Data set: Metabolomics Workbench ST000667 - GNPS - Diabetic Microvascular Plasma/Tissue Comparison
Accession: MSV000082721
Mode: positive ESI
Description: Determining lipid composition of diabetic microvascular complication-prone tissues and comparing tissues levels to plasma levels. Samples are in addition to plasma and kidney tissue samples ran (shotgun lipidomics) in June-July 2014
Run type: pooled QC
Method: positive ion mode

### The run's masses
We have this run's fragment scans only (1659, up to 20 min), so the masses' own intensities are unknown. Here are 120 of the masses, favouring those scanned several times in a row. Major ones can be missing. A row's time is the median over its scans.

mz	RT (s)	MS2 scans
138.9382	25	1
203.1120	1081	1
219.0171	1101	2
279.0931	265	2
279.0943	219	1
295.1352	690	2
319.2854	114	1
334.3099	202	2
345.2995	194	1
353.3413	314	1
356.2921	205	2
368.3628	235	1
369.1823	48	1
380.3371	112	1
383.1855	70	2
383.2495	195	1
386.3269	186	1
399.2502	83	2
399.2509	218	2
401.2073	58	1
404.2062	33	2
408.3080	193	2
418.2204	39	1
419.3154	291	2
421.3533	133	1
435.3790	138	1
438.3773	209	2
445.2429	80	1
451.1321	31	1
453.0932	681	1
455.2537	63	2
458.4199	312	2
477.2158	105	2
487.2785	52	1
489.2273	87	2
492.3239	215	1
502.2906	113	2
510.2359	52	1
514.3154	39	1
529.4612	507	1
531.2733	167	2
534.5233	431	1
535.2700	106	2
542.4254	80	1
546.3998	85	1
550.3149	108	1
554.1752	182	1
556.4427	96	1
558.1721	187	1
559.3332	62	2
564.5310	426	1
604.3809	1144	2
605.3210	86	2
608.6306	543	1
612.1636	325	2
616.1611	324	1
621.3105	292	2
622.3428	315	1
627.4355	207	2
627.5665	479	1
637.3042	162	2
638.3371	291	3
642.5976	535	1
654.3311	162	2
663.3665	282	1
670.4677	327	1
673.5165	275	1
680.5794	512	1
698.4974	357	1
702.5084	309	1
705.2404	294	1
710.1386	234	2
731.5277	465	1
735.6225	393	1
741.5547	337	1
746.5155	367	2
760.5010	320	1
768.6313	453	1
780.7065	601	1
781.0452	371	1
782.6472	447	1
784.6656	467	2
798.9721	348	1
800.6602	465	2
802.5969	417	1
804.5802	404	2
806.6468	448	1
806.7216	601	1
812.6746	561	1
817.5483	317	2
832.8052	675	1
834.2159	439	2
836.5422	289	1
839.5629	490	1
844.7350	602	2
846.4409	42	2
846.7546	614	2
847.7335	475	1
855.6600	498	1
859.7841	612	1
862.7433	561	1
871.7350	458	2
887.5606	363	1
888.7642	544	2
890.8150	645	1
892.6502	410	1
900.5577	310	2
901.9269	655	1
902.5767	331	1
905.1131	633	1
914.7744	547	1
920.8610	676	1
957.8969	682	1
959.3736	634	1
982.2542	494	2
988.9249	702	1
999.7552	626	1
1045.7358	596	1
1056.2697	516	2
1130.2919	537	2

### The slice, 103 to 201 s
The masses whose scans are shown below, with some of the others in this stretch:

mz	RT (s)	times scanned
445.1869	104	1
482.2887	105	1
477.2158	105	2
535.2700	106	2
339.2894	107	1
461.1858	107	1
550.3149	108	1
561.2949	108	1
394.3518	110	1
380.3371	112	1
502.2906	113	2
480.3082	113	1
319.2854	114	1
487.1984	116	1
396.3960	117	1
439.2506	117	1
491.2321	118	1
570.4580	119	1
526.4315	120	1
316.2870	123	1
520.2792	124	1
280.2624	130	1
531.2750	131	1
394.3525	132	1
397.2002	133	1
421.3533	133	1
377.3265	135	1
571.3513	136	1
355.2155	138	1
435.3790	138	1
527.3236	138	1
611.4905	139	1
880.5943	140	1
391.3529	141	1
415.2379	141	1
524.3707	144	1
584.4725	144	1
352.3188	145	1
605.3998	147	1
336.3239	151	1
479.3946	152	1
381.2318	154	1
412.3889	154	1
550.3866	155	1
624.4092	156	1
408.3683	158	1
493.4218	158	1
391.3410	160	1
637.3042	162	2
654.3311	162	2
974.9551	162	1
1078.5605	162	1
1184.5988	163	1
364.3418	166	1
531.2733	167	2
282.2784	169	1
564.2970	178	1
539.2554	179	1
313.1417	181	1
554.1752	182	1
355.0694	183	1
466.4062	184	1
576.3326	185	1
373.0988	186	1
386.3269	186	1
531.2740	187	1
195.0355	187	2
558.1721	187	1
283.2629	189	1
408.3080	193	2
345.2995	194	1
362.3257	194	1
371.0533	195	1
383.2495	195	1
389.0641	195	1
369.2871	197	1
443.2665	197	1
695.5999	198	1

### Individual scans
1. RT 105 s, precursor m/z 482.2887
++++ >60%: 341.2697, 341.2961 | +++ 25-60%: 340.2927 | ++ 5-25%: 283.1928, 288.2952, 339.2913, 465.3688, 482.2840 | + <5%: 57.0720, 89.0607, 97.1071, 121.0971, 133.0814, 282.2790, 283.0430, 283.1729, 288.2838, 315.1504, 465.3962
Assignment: The ion is C22H45NO8P+.
Annotated peaks:
- 482.2840 = precursor
- 341.2697 = C20H37O4+
- 339.2913 = C21H39O3+
- 283.1928 = C16H27O4+
- 89.0607 = C4H9O2+

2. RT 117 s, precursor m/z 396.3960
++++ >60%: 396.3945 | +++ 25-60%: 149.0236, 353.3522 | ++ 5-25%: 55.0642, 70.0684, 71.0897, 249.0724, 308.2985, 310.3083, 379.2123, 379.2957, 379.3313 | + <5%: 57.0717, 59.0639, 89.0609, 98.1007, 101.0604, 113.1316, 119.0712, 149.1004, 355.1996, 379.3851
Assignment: Low-mass fragments fit 119.0712 C5H11O3+, 101.0604 C5H9O2+.

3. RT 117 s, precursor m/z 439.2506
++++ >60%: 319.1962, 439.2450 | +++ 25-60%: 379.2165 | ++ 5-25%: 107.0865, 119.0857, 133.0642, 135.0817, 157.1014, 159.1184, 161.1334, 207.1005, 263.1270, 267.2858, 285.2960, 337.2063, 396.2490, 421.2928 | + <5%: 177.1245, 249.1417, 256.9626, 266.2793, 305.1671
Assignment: Low-mass fragments fit 161.1334 C12H17+, 157.1014 C12H13+, 135.0817 C9H11O+, 119.0857 C9H11+, 107.0865 C8H11+.

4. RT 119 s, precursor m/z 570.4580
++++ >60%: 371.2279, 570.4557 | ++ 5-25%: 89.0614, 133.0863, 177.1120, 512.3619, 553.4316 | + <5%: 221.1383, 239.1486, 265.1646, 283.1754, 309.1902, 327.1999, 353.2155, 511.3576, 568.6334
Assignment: C29H64NO9+; most likely C29H60O9 as [M+NH4]+. No structure assigned.
Annotated peaks:
- 570.4557 = precursor
- 553.4316 = C29H61O9+ loss of NH3
- 371.2279 = C16H35O9+
- 283.1754 = C12H27O7+
- 221.1383 = C10H21O5+
- 177.1120 = C8H17O4+
- 133.0863 = C6H13O3+
Possible structures for C29H60O9 [M+NH4]+ (probability):
- CCCCCCCCCCCC(C)OCCOCCOCCOCCOCCOCCOCCOCCO 0.23
- CCCCCCCCCCCCCOCCOCCOCCOCCOCCOCCOCCOCCO 0.06
- CCCCCCC(CCCCCC)OCCOCCOCCOCCOCCOCCOCCOCCO (in silico) 0.03
- other 0.68

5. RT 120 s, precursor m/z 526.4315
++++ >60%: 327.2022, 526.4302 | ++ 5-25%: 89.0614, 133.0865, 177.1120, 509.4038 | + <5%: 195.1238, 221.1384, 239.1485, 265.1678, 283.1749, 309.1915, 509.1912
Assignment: C27H60NO8+; most likely C27H56O8 as [M+NH4]+. No structure assigned. Likely class: Organooxygen compounds.
Annotated peaks:
- 526.4302 = precursor
- 509.4038 = C27H57O8+ loss of NH3
- 327.2022 = C14H31O8+
- 283.1749 = C12H27O7+

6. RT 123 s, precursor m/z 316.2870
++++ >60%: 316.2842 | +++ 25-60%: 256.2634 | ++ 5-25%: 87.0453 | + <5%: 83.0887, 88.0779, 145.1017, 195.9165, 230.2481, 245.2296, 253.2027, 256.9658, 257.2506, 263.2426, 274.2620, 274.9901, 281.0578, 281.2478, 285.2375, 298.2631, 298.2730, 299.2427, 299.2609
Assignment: Precursor loses NH3 to 299.2609. Low-mass fragments fit 87.0453 C4H7O2+.

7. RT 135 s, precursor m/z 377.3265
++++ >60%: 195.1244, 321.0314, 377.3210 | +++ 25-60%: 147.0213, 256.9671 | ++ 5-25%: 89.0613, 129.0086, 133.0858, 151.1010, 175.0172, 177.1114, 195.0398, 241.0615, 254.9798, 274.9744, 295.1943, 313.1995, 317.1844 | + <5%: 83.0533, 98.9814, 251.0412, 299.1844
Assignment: Best ion formula, uncertain: C21H45O5+.

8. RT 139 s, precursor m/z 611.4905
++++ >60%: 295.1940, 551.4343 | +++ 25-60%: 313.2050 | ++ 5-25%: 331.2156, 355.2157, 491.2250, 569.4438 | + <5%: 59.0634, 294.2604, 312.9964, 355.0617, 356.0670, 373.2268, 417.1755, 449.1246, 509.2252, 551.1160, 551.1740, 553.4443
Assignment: Tentative formulas, best first: C35H68N2O4P+, score 0.81. The first would be C35H67N2O4P as [M+H]+. If C35H68N2O4P+: peaks explained: 569.4438 C32H62N2O4P+, 551.4343 C32H60N2O3P+, 355.2157 C18H32N2O3P+. Precursor loses C3H6 to 569.4438.

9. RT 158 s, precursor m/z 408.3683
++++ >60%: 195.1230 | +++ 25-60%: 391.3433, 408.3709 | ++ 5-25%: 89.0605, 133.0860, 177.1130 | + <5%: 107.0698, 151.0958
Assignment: Tentatively 2-[2-[2-(2-tetradecoxyethoxy)ethoxy]ethoxy]ethanol, CCCCCCCCCCCCCCOCCOCCOCCOCCO or a related isomer (C22H46O5, [M+NH4]+).
Annotated peaks:
- 408.3709 = precursor
- 391.3433 = C22H47O5+ loss of NH3
- 195.1230 = C8H19O5+
- 151.0958 = C6H15O4+

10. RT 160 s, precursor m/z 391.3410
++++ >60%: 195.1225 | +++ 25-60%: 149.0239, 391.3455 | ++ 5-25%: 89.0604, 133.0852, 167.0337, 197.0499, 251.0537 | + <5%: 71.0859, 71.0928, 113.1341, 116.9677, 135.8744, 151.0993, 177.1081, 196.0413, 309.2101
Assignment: Elutes with scan 9, and together they fit one molecule, C22H46O5, as [M+NH4]+ there and [M+H]+ here. The ion is then C22H47O5+.
Annotated peaks:
- 391.3455 = precursor
- 195.1225 = C8H19O5+
Possible structures for C22H46O5 [M+H]+ (probability):
- 2-[2-[2-(2-tetradecoxyethoxy)ethoxy]ethoxy]ethanol, CCCCCCCCCCCCCCOCCOCCOCCOCCO 0.38
- CCCCCCCCCCCCC(C)OCCOCCOCCOCCO (in silico) 0.03
- other 0.59

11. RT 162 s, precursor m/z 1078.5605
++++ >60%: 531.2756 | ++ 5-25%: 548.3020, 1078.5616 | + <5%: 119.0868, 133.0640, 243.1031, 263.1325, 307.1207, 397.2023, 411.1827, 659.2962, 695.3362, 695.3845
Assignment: Best ion formula, uncertain: C66H80NO12+. This ion alone may not settle the call. Much of the strong signal is not assigned to this ion.

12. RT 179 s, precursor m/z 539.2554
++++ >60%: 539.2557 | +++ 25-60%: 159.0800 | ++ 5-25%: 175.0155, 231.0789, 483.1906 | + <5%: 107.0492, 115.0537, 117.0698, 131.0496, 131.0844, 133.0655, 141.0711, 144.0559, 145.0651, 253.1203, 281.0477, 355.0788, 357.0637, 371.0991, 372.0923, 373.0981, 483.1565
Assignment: Low-mass fragments fit 141.0711 C11H9+, 117.0698 C9H9+.

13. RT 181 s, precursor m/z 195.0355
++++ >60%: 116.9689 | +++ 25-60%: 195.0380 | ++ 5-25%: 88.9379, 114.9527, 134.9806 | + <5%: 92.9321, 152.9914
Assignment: Likely inorganic or metal-containing ion.

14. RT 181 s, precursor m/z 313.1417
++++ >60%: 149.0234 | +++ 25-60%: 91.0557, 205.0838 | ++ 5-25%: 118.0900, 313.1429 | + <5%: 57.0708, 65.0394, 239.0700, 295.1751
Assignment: [M+H]+ of C19H20O4; probably Benzyl butyl phthalate, CCCCOC(=O)c1ccccc1C(=O)OCc1ccccc1 or a near isomer. This scan alone may not settle the call.
Annotated peaks:
- 313.1429 = precursor
- 149.0234 = C8H5O3+

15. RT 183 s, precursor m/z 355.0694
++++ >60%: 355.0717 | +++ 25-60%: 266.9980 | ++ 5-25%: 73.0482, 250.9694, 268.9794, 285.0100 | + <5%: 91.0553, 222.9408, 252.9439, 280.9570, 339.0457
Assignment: Likely siloxane background ion.

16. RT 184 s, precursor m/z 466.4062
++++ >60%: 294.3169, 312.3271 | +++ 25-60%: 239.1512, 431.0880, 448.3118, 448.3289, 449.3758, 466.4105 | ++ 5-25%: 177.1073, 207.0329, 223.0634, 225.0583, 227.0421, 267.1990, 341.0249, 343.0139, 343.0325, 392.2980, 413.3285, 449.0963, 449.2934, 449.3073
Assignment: Best ion formula, uncertain: C25H56NO6+. This scan alone may not settle the call.

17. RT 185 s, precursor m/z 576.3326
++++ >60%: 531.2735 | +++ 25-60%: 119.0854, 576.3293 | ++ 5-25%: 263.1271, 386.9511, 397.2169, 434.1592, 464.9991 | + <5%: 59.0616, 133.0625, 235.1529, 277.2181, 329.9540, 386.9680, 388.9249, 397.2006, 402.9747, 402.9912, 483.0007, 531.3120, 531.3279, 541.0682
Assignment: Tentative formulas, best first: C35H46NO6+, score 0.20. Low-mass fragments fit 119.0854 C9H11+.

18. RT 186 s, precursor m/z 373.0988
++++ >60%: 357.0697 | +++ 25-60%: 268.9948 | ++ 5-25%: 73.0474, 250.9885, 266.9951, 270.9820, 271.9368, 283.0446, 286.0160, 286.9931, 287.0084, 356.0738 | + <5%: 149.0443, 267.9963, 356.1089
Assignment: Tentative formulas, best first: C13H17N4O9+, score 0.54; C22H17N2O2S+, score 0.10. The first would be C13H16N4O9 as [M+H]+. If C13H17N4O9+: peaks explained: 357.0697 C12H13N4O9+, 356.0738 C13H14N3O9+, 250.9885 C4H3N4O9+.

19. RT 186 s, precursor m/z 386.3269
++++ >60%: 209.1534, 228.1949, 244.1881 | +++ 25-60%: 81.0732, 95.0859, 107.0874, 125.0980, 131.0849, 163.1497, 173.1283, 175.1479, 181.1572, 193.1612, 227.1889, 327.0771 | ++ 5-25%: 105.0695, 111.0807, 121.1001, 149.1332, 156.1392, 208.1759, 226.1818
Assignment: Low-mass fragments fit 156.1392 C9H18NO+, 149.1332 C11H17+, 105.0695 C8H9+, 95.0859 C7H11+.

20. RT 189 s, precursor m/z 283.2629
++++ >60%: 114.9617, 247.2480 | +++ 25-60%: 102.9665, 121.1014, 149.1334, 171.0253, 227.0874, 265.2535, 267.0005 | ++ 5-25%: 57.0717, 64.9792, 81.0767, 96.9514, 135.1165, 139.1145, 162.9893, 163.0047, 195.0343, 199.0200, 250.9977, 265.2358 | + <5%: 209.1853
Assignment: The ion is C18H35O2+. Much of the strong signal is not assigned to this ion.

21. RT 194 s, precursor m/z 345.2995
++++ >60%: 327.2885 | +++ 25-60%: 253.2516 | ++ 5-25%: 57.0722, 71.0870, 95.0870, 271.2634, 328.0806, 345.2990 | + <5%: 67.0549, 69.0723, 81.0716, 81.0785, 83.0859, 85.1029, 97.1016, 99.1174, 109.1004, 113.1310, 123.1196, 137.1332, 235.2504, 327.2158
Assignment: Tentatively the lipid MG 17:0 (C20H40O4, [M+H]+).
Annotated peaks:
- 345.2990 = precursor
- 327.2885 = C20H39O3+ loss of H2O
- 271.2634 = C17H35O2+ loss of C3H6O2
- 253.2516 = C17H33O+ loss of C3H8O3

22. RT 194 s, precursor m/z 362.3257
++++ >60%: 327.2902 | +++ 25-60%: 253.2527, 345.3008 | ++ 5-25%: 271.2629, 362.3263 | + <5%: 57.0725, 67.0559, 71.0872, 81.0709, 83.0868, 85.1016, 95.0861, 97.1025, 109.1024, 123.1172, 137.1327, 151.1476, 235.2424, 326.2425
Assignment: Comes out with scan 21, and the two masses fit one molecule, C20H40O4, as [M+H]+ there and [M+NH4]+ here. Probably MG 17:0, C20H40O4, as [M+NH4]+.
Annotated peaks:
- 362.3263 = precursor
- 345.3008 = C20H41O4+ loss of NH3
- 327.2902 = C20H39O3+ loss of H2O + NH3
- 271.2629 = C17H35O2+ loss of C3H9NO2
- 253.2527 = C17H33O+

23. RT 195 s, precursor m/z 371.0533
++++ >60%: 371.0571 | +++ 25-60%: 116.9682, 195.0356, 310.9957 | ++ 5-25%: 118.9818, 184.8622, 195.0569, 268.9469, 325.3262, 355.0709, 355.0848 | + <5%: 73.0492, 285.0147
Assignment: Likely metal adduct ion. This scan alone may not settle the call.

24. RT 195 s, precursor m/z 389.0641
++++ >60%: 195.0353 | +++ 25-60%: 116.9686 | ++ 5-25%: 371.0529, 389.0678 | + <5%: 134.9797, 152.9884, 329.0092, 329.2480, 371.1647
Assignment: The ion at 195.0353 would be the monomer if this is a proton-bound dimer.

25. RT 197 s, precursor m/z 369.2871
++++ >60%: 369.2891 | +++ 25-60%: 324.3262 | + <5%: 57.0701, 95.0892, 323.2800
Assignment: Best ion formula, uncertain: C20H43NaO2P+. This ion alone may not settle the call.

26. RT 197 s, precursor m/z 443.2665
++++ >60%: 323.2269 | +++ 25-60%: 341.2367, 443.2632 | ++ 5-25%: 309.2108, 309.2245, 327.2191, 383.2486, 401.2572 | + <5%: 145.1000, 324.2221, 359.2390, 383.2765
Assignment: Precursor loses C2H2O to 401.2572, C2H4O2 to 383.2486.

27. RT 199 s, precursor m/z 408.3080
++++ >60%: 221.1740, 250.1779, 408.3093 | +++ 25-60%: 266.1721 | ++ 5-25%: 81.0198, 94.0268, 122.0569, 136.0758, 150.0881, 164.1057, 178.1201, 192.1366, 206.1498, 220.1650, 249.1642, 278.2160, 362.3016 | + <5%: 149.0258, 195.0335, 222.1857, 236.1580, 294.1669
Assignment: Best ion formula, uncertain: C24H42NO4+. This scan alone may not settle the call.

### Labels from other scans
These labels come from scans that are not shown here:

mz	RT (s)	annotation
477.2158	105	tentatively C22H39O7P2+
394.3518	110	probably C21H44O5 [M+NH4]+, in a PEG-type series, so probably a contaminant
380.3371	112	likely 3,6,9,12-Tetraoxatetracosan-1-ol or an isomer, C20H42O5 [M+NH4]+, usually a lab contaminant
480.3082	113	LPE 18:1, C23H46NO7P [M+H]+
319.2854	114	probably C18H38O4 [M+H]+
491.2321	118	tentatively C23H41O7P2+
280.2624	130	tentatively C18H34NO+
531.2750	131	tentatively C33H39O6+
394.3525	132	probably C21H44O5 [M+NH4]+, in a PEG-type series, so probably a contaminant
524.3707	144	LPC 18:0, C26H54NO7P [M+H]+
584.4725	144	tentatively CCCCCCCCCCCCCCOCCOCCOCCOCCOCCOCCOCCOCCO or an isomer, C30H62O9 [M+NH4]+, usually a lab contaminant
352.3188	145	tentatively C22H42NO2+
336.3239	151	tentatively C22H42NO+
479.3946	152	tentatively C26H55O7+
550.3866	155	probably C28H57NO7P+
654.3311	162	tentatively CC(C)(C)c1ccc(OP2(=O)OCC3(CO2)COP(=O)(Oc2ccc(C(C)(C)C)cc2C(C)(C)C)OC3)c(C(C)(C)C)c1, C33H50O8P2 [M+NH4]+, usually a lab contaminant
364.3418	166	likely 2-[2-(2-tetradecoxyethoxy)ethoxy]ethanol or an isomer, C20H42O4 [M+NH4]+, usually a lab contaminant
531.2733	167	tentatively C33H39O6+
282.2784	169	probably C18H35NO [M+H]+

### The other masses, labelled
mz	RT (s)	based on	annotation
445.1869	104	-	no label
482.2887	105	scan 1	C22H45NO8P+
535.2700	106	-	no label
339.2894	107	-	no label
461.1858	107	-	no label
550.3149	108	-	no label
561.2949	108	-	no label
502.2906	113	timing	probably [M+Na]+ of the molecule that gives 480.3082 (LPE 18:1)
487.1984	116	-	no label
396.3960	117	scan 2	no label
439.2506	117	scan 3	no label
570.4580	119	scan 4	probably C29H60O9 [M+NH4]+, in a PEG-type series, so probably a contaminant
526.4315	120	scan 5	probably C27H56O8 [M+NH4]+, in a PEG-type series, so probably a contaminant
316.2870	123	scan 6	no label
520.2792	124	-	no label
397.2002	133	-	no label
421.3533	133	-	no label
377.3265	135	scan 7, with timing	probably [M+H]+ of the molecule that gives 394.3525 (C21H44O5), in a PEG-type series, so probably a contaminant
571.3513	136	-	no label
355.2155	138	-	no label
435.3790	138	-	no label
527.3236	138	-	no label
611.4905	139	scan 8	no label
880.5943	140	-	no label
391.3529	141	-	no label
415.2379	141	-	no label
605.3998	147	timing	probably [M+K]+ of the molecule that gives 584.4725 (tentatively CCCCCCCCCCCCCCOCCOCCOCCOCCOCCOCCOCCOCCO or an isomer), usually a lab contaminant
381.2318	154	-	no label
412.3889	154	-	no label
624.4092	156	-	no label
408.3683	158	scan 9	tentatively 2-[2-[2-(2-tetradecoxyethoxy)ethoxy]ethoxy]ethanol or an isomer, C22H46O5 [M+NH4]+, usually a lab contaminant
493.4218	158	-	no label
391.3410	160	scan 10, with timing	probably [M+H]+ of the molecule that gives 408.3683 (C22H46O5), usually a lab contaminant
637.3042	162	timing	probably [M+H]+ of the molecule that gives 654.3311 (C33H50O8P2), usually a lab contaminant
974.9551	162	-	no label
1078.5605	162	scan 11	tentatively C66H80NO12+ (the spectrum may be mixed)
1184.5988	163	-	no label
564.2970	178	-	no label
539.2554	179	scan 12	no label
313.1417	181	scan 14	likely Benzyl butyl phthalate or an isomer, C19H20O4 [M+H]+, usually a lab contaminant
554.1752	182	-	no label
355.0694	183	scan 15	probably a siloxane background ion
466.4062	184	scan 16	tentatively C25H56NO6+
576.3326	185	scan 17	no label
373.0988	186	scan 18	no label
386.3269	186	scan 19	no label
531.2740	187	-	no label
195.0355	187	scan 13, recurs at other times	probably an inorganic or metal-containing ion (perhaps background, or a peak's tail)
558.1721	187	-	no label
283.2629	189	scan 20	probably C18H35O2+ (the spectrum may be mixed)
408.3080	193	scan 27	tentatively C24H42NO4+
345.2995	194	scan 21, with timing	probably [M+H]+ of the molecule that gives 362.3257 (likely MG 17:0)
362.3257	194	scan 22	likely MG 17:0, C20H40O4 [M+NH4]+
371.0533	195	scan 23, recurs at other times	probably a metal adduct ion (perhaps background, or a peak's tail)
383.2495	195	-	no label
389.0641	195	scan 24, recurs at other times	no label (perhaps background, or a peak's tail)
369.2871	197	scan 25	tentatively C20H43NaO2P+
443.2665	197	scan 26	no label
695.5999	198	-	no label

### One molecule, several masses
- At 113 s, 2 masses probably come from one molecule, LPE 18:1 (C23H46NO7P): 480.3082 [M+H]+ and 502.2906 [M+Na]+.
- At 132 s, 2 masses probably come from one molecule, C21H44O5, in a PEG-type series, so probably a contaminant: 394.3525 [M+NH4]+ and 377.3265 [M+H]+.
- At 144 s, 2 masses probably come from one molecule, tentatively CCCCCCCCCCCCCCOCCOCCOCCOCCOCCOCCOCCOCCO or an isomer (C30H62O9), usually a lab contaminant: 584.4725 [M+NH4]+ and 605.3998 [M+K]+.
- At 158 s, 2 masses probably come from one molecule, tentatively 2-[2-[2-(2-tetradecoxyethoxy)ethoxy]ethoxy]ethanol or an isomer (C22H46O5), usually a lab contaminant: 408.3683 [M+NH4]+ and 391.3410 [M+H]+.
- At 162 s, 2 masses probably come from one molecule, tentatively CC(C)(C)c1ccc(OP2(=O)OCC3(CO2)COP(=O)(Oc2ccc(C(C)(C)C)cc2C(C)(C)C)OC3)c(C(C)(C)C)c1 (C33H50O8P2), usually a lab contaminant: 654.3311 [M+NH4]+ and 637.3042 [M+H]+.
- At 194 s, 2 masses probably come from one molecule, likely MG 17:0 (C20H40O4): 362.3257 [M+NH4]+ and 345.2995 [M+H]+.